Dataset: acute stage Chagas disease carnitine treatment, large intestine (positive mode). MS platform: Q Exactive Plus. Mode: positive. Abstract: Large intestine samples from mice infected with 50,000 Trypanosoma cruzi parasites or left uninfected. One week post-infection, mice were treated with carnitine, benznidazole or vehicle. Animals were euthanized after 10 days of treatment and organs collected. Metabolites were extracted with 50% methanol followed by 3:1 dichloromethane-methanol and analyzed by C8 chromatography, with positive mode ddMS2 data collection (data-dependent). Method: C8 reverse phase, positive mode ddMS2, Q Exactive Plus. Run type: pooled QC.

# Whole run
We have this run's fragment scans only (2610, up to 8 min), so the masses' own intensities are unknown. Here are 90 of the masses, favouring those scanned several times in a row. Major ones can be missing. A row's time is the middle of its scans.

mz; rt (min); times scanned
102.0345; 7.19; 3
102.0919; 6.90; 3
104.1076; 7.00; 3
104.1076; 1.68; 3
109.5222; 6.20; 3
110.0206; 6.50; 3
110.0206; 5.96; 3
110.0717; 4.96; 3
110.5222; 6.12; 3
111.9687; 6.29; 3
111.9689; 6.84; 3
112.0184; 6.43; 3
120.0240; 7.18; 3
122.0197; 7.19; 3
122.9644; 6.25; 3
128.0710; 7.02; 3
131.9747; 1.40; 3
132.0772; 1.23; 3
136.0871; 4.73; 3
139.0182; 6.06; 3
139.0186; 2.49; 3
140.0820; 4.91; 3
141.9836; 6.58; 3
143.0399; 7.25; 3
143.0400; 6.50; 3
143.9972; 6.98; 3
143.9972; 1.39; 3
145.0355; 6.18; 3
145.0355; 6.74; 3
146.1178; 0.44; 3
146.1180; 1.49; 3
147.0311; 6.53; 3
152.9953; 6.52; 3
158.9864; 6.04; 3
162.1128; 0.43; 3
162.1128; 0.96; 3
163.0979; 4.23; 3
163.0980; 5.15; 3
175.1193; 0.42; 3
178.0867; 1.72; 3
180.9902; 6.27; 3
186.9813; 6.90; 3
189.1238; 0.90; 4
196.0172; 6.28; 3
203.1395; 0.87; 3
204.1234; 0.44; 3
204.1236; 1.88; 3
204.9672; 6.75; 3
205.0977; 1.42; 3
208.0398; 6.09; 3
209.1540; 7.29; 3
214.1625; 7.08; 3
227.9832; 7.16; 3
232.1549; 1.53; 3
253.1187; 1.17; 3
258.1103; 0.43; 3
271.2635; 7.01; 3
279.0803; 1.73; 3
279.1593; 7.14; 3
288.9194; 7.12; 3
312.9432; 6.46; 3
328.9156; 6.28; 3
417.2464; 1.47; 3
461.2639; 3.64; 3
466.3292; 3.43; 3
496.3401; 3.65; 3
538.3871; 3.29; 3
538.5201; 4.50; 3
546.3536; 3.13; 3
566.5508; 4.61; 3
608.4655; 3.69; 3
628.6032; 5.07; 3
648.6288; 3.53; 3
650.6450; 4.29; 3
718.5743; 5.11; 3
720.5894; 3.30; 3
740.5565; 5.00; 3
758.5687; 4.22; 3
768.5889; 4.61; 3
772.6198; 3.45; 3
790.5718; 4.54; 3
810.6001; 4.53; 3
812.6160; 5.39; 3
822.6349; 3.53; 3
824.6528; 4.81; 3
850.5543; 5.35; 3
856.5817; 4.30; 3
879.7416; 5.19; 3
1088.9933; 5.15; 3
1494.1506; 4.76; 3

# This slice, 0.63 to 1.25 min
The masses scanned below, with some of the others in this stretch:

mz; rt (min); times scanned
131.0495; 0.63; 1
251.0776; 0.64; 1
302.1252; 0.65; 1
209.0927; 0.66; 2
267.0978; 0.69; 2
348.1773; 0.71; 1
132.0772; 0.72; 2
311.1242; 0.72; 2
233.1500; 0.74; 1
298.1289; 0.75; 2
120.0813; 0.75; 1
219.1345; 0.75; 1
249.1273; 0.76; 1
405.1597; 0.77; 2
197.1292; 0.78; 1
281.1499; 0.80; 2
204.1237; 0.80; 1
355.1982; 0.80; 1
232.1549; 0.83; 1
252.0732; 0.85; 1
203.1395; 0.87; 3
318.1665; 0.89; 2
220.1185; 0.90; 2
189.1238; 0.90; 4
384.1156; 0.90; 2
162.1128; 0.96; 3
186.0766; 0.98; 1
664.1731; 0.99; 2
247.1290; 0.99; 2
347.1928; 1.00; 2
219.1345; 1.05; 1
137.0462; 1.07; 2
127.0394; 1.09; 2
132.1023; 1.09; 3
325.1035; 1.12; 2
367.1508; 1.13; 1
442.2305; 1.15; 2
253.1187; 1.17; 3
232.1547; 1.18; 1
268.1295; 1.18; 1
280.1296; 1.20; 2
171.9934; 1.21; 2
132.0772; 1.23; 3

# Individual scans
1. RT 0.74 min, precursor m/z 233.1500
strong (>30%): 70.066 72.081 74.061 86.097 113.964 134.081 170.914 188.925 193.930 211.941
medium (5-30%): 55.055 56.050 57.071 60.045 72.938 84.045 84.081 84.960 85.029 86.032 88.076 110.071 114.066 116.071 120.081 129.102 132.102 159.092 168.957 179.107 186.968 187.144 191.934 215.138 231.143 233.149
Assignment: The ion is C10H21N2O4+.
Peak assignments: 215.138 C10H19N2O3+ (H2O lost); 187.144 C9H19N2O2+ (CH2O2 lost); 134.081 C5H12NO3+ (C5H9NO lost); 132.102 C6H14NO2+; 129.102 C6H13N2O+; 120.081 C8H10N+; 116.071 C5H10NO2+; 88.076 C4H10NO+; 86.097 C5H12N+; 85.029 C4H5O2+; 84.081 C5H10N+; 84.045 C4H6NO+; 74.061 C3H8NO+; 72.081 C4H10N+; 70.066 C4H8N+; 60.045 C2H6NO+; 57.071 C4H9+; 56.050 C3H6N+; 55.055 C4H7+

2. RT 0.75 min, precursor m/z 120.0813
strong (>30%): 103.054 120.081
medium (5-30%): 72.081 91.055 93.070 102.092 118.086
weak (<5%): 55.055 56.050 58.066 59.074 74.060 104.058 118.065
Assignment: The ion is C8H10N+. Possibly formed in the source.
Peak assignments: 120.081 C8H10N+ precursor; 103.054 C8H7+ (NH3 lost); 93.070 C7H9+ (HCN lost); 91.055 C7H7+ (CH3N lost); 56.050 C3H6N+ (C5H4 lost)

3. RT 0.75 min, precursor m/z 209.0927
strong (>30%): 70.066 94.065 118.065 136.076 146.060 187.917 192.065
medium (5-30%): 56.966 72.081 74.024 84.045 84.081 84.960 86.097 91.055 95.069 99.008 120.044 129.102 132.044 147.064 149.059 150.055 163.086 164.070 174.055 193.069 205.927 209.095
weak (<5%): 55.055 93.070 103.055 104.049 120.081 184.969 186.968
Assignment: [M+H]+ of C10H12N2O3. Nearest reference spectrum Kynurenine, Nc1ccccc1C(=O)CC(N)C(=O)O; the fit is partial, so an isomer is as likely.
Peak assignments: 209.095 C10H13N2O3+ precursor; 192.065 C10H10NO3+ (NH3 lost); 174.055 C10H8NO2+ (H2O + NH3 lost); 163.086 C9H11N2O+ (CH2O2 lost); 150.055 C8H8NO2+ (C2H5NO lost); 146.060 C9H8NO+ (CH5NO2 lost); 136.076 C8H10NO+ (C2H3NO2 lost); 132.044 C8H6NO+ (C2H7NO2 lost); 120.044 C7H6NO+ (C3H7NO2 lost); 118.065 C8H8N+ (C2H5NO3 lost); 104.049 C7H6N+; 99.008 C4H3O3+; 94.065 C6H8N+; 74.024 C2H4NO2+

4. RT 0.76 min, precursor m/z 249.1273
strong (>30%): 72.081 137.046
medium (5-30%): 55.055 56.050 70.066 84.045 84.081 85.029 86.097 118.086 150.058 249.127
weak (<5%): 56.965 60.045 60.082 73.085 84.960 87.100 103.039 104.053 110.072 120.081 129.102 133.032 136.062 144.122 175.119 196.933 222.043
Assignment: Likely formula C10H20N2O3S ([M+H]+, ion C10H21N2O3S+). Likely class: Carboxylic acids and derivatives.
Peak assignments: 249.127 C10H21N2O3S+ precursor; 150.058 C5H12NO2S+ (C5H9NO lost); 129.102 C6H13N2O+; 118.086 C5H12NO2+; 104.053 C4H10NS+; 86.097 C5H12N+; 85.029 C4H5O2+; 84.081 C5H10N+; 84.045 C4H6NO+; 72.081 C4H10N+; 70.066 C4H8N+; 56.050 C3H6N+; 55.055 C4H7+

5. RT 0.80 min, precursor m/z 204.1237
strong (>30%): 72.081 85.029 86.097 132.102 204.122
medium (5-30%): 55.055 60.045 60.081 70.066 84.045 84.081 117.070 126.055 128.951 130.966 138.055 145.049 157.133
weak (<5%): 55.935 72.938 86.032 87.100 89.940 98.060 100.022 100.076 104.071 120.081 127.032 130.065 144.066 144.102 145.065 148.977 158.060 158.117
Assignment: The ion is C9H18NO4+.
Peak assignments: 204.122 C9H18NO4+ precursor; 158.117 C8H16NO2+ (CH2O2 lost); 145.049 C6H9O4+ (C3H9N lost); 138.055 C7H8NO2+; 132.102 C6H14NO2+ (C3H4O2 lost); 126.055 C6H8NO2+; 120.081 C8H10N+; 98.060 C5H8NO+; 86.097 C5H12N+; 85.029 C4H5O2+; 84.081 C5H10N+; 84.045 C4H6NO+; 72.081 C4H10N+; 70.066 C4H8N+; 60.081 C3H10N+; 60.045 C2H6NO+; 55.055 C4H7+

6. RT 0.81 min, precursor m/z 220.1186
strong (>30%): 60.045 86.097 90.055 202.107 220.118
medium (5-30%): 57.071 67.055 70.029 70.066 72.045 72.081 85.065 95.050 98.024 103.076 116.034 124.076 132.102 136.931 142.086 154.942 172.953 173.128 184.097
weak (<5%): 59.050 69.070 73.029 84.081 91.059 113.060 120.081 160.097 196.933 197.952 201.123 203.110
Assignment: [M+H]+ of C9H17NO5. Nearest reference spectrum pantothenic acid, CC(C)(CO)C(O)C(=O)NCCC(=O)O; the fit is partial, so an isomer is as likely.
Peak assignments: 220.118 C9H18NO5+ precursor; 202.107 C9H16NO4+ (H2O lost); 184.097 C9H14NO3+ (2 H2O lost); 160.097 C7H14NO3+ (C2H4O2 lost); 142.086 C7H12NO2+ (C2H6O3 lost); 124.076 C7H10NO+; 116.034 C4H6NO3+; 113.060 C6H9O2+; 103.076 C5H11O2+; 98.024 C4H4NO2+; 95.050 C6H7O+; 90.055 C3H8NO2+; 86.097 C5H12N+; 85.065 C5H9O+; 73.029 C3H5O2+; 72.045 C3H6NO+; 70.029 C3H4NO+; 69.070 C5H9+; 67.055 C5H7+; 59.050 C3H7O+; 57.071 C4H9+

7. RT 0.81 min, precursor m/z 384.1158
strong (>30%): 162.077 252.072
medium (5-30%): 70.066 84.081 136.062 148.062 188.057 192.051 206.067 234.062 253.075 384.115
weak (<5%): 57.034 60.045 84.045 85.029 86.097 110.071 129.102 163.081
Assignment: S-N6-succinyladenosine, C14H17N5O8, [M+H]+, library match (level 2). SMILES O=C(O)CC(Nc1ncnc2c1ncn2C1OC(CO)C(O)C1O)C(=O)O.
Peak assignments: 384.115 C14H18N5O8+ precursor; 85.029 C4H5O2+; 57.034 C3H5O+

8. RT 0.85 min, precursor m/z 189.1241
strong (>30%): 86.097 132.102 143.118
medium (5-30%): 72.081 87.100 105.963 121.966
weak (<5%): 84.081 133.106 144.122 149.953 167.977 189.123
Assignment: The ion is C8H17N2O3+.
Peak assignments: 189.123 C8H17N2O3+ precursor; 143.118 C7H15N2O+ (CH2O2 lost); 132.102 C6H14NO2+ (C2H3NO lost); 86.097 C5H12N+; 72.081 C4H10N+

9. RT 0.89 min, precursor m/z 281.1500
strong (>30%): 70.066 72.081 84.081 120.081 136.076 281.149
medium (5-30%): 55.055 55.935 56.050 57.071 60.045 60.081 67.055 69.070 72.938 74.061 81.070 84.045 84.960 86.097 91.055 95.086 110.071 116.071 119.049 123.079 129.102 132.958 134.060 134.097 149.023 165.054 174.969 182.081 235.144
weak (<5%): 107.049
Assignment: Likely formula C14H20N2O4 ([M+H]+, ion C14H21N2O4+).
Peak assignments: 281.149 C14H21N2O4+ precursor; 235.144 C13H19N2O2+ (CH2O2 lost); 182.081 C9H12NO3+ (C5H9NO lost); 165.054 C9H9O3+; 149.023 C8H5O3+; 136.076 C8H10NO+; 134.097 C9H12N+; 134.060 C8H8NO+; 129.102 C6H13N2O+; 120.081 C8H10N+; 119.049 C8H7O+; 116.071 C5H10NO2+; 107.049 C7H7O+; 95.086 C7H11+; 91.055 C7H7+; 86.097 C5H12N+; 84.081 C5H10N+; 84.045 C4H6NO+; 81.070 C6H9+; 74.061 C3H8NO+; 72.081 C4H10N+; 70.066 C4H8N+; 69.070 C5H9+; 67.055 C5H7+; 60.081 C3H10N+; 60.045 C2H6NO+; 57.071 C4H9+; 56.050 C3H6N+; 55.055 C4H7+
Candidates for C14H20N2O4 [M+H]+, with the chance of each: Val-Tyr, CC(C)C(N)C(=O)NC(Cc1ccc(O)cc1)C(=O)O 0.17; Tyrosyl-Valine, CC(C)C(NC(=O)C(N)Cc1ccc(O)cc1)C(=O)O 0.04; something else 0.79

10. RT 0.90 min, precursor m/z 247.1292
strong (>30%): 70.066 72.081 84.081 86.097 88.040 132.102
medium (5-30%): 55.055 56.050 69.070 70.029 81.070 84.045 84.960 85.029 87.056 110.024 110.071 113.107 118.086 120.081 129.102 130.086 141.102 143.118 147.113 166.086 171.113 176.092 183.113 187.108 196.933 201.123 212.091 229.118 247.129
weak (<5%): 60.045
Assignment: Tentative: aspartylleucine (C10H18N2O5, [M+H]+), CC(C)CC(NC(=O)C(N)CC(=O)O)C(=O)O, or a close isomer.
Peak assignments: 247.129 C10H19N2O5+ precursor; 229.118 C10H17N2O4+ (H2O lost); 212.091 C10H14NO4+ (H2O + NH3 lost); 201.123 C9H17N2O3+ (CH2O2 lost); 187.108 C8H15N2O3+ (C2H4O2 lost); 183.113 C9H15N2O2+ (CH2O2 + H2O lost); 166.086 C9H12NO2+; 143.118 C7H15N2O+; 141.102 C7H13N2O+; 132.102 C6H14NO2+; 129.102 C6H13N2O+; 120.081 C8H10N+; 113.107 C6H13N2+; 110.024 C5H4NO2+; 88.040 C3H6NO2+; 87.056 C3H7N2O+; 86.097 C5H12N+; 84.081 C5H10N+; 84.045 C4H6NO+; 72.081 C4H10N+; 70.066 C4H8N+; 70.029 C3H4NO+; 69.070 C5H9+; 56.050 C3H6N+

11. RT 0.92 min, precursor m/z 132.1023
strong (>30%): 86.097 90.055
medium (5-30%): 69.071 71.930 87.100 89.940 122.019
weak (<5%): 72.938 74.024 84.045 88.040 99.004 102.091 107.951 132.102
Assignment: The ion is C6H14NO2+. Possibly formed in the source.
Peak assignments: 132.102 C6H14NO2+ precursor; 90.055 C3H8NO2+ (C3H6 lost); 86.097 C5H12N+ (CH2O2 lost); 69.071 C5H9+ (CH5NO2 lost)

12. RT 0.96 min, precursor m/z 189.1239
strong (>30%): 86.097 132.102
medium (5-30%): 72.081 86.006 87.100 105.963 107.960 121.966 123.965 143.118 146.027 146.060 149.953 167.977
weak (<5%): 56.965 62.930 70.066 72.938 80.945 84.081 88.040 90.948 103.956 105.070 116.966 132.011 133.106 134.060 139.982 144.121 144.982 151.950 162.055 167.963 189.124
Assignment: Likely formula C8H16N2O3 ([M+H]+, ion C8H17N2O3+).
Peak assignments: 189.124 C8H17N2O3+ precursor; 143.118 C7H15N2O+ (CH2O2 lost); 132.102 C6H14NO2+ (C2H3NO lost); 86.097 C5H12N+; 72.081 C4H10N+
Candidates for C8H16N2O3 [M+H]+, with the chance of each: Gly-Leu, CC(C)CC(NC(=O)CN)C(=O)O 0.33; Gly-Ile, CCC(C)C(NC(=O)CN)C(=O)O 0.08; something else 0.59

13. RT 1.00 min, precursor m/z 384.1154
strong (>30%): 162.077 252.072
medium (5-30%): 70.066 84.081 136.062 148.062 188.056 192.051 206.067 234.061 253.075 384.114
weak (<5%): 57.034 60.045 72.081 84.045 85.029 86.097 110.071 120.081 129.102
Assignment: Putatively S-N6-succinyladenosine (C14H17N5O8, [M+H]+): O=C(O)CC(Nc1ncnc2c1ncn2C1OC(CO)C(O)C1O)C(=O)O.
Peak assignments: 384.114 C14H18N5O8+ precursor; 234.061 C8H12NO7+; 85.029 C4H5O2+; 57.034 C3H5O+

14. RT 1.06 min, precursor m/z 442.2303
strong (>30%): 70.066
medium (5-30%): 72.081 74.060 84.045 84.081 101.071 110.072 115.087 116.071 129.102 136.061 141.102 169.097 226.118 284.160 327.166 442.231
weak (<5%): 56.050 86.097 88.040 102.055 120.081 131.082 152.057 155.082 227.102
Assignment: Likely formula C19H31N5O7 ([M+H]+, ion C19H32N5O7+).
Peak assignments: 442.231 C19H32N5O7+ precursor; 327.166 C14H23N4O5+; 284.160 C13H22N3O4+; 226.118 C10H16N3O3+; 141.102 C7H13N2O+; 129.102 C6H13N2O+; 116.071 C5H10NO2+; 115.087 C5H11N2O+; 110.072 C5H8N3+; 101.071 C4H9N2O+; 84.081 C5H10N+; 84.045 C4H6NO+; 74.060 C3H8NO+; 72.081 C4H10N+; 70.066 C4H8N+

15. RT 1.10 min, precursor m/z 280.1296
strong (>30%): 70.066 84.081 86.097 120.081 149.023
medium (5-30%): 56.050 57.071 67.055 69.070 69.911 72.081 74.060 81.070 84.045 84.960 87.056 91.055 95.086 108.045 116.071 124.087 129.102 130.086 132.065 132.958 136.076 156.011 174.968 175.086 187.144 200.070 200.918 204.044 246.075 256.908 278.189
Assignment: Level 4: C13H17N3O4 | [M+H]+.
Peak assignments: 200.070 C12H10NO2+; 175.086 C10H11N2O+; 149.023 C8H5O3+; 136.076 C8H10NO+; 132.065 C5H10NO3+; 130.086 C6H12NO2+; 129.102 C6H13N2O+; 124.087 C6H10N3+; 120.081 C8H10N+; 116.071 C5H10NO2+; 108.045 C6H6NO+; 95.086 C7H11+; 91.055 C7H7+; 87.056 C3H7N2O+; 86.097 C5H12N+; 84.081 C5H10N+; 84.045 C4H6NO+; 81.070 C6H9+; 74.060 C3H8NO+; 72.081 C4H10N+; 70.066 C4H8N+; 69.070 C5H9+; 67.055 C5H7+; 57.071 C4H9+; 56.050 C3H6N+

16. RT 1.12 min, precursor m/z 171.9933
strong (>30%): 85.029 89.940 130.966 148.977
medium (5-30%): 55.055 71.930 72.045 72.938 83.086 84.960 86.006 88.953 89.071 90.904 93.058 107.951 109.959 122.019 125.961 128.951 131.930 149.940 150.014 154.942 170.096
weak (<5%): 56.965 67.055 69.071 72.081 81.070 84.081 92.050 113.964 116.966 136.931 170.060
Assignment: Likely inorganic or metal-containing ion. A better scan would help confirm this.

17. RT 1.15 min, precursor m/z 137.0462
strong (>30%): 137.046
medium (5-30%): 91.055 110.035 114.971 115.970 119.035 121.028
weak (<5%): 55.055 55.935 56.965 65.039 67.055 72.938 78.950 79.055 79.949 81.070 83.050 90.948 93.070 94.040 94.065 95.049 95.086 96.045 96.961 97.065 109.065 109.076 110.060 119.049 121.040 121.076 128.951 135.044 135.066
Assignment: Ion formula probably C5H5N4O+.

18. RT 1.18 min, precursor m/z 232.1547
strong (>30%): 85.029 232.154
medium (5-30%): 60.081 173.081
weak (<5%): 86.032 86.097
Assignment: Lipid CAR 4:0 (C11H21NO4, [M+H]+), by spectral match. The spectrum gives chain length, not branching or attachment site.
Peak assignments: 232.154 C11H22NO4+ precursor; 173.081 C8H13O4+ (C3H9N lost); 85.029 C4H5O2+; 60.081 C3H10N+

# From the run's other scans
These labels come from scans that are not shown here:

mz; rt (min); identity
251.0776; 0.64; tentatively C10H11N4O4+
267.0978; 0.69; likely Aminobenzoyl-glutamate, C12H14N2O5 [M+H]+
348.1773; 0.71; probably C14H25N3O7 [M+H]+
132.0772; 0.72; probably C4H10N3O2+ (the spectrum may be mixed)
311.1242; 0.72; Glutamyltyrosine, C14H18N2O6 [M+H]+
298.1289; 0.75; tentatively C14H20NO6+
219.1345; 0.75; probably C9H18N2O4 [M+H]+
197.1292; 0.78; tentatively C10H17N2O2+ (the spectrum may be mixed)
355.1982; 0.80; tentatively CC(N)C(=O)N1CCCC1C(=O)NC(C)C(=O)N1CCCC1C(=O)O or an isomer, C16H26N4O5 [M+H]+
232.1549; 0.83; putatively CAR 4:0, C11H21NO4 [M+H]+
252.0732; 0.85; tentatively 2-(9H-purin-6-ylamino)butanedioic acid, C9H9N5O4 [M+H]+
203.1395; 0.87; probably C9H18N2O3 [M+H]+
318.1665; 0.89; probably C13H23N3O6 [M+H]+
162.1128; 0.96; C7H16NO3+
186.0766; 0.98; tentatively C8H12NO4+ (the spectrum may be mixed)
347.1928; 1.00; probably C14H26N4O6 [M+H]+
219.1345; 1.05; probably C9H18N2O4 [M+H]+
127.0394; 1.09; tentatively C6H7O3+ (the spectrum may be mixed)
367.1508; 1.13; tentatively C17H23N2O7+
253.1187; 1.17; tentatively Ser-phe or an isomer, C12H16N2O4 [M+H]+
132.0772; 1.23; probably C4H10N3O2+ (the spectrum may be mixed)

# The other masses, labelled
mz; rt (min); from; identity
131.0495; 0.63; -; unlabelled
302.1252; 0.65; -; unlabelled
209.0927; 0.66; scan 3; tentatively Kynurenine or an isomer, C10H12N2O3 [M+H]+
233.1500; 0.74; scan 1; C10H21N2O4+
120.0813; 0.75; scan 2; C8H10N+
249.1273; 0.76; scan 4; probably C10H20N2O3S [M+H]+
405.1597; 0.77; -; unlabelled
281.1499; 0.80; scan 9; probably C14H20N2O4 [M+H]+
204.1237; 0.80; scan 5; C9H18NO4+
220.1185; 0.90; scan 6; tentatively pantothenic acid or an isomer, C9H17NO5 [M+H]+
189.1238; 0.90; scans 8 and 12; probably C8H16N2O3 [M+H]+
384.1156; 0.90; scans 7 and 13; putatively S-N6-succinyladenosine, C14H17N5O8 [M+H]+
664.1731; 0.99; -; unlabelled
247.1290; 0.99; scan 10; tentatively aspartylleucine or an isomer, C10H18N2O5 [M+H]+
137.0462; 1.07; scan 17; tentatively C5H5N4O+
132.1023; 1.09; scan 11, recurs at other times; C6H14NO2+ (perhaps background, or a peak's tail)
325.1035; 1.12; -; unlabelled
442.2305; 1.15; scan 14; probably C19H31N5O7 [M+H]+
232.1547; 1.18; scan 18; putatively CAR 4:0, C11H21NO4 [M+H]+
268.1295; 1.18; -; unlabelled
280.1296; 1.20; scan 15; probably C13H17N3O4 [M+H]+
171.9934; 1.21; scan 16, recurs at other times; probably an inorganic or metal-containing ion (perhaps background, or a peak's tail)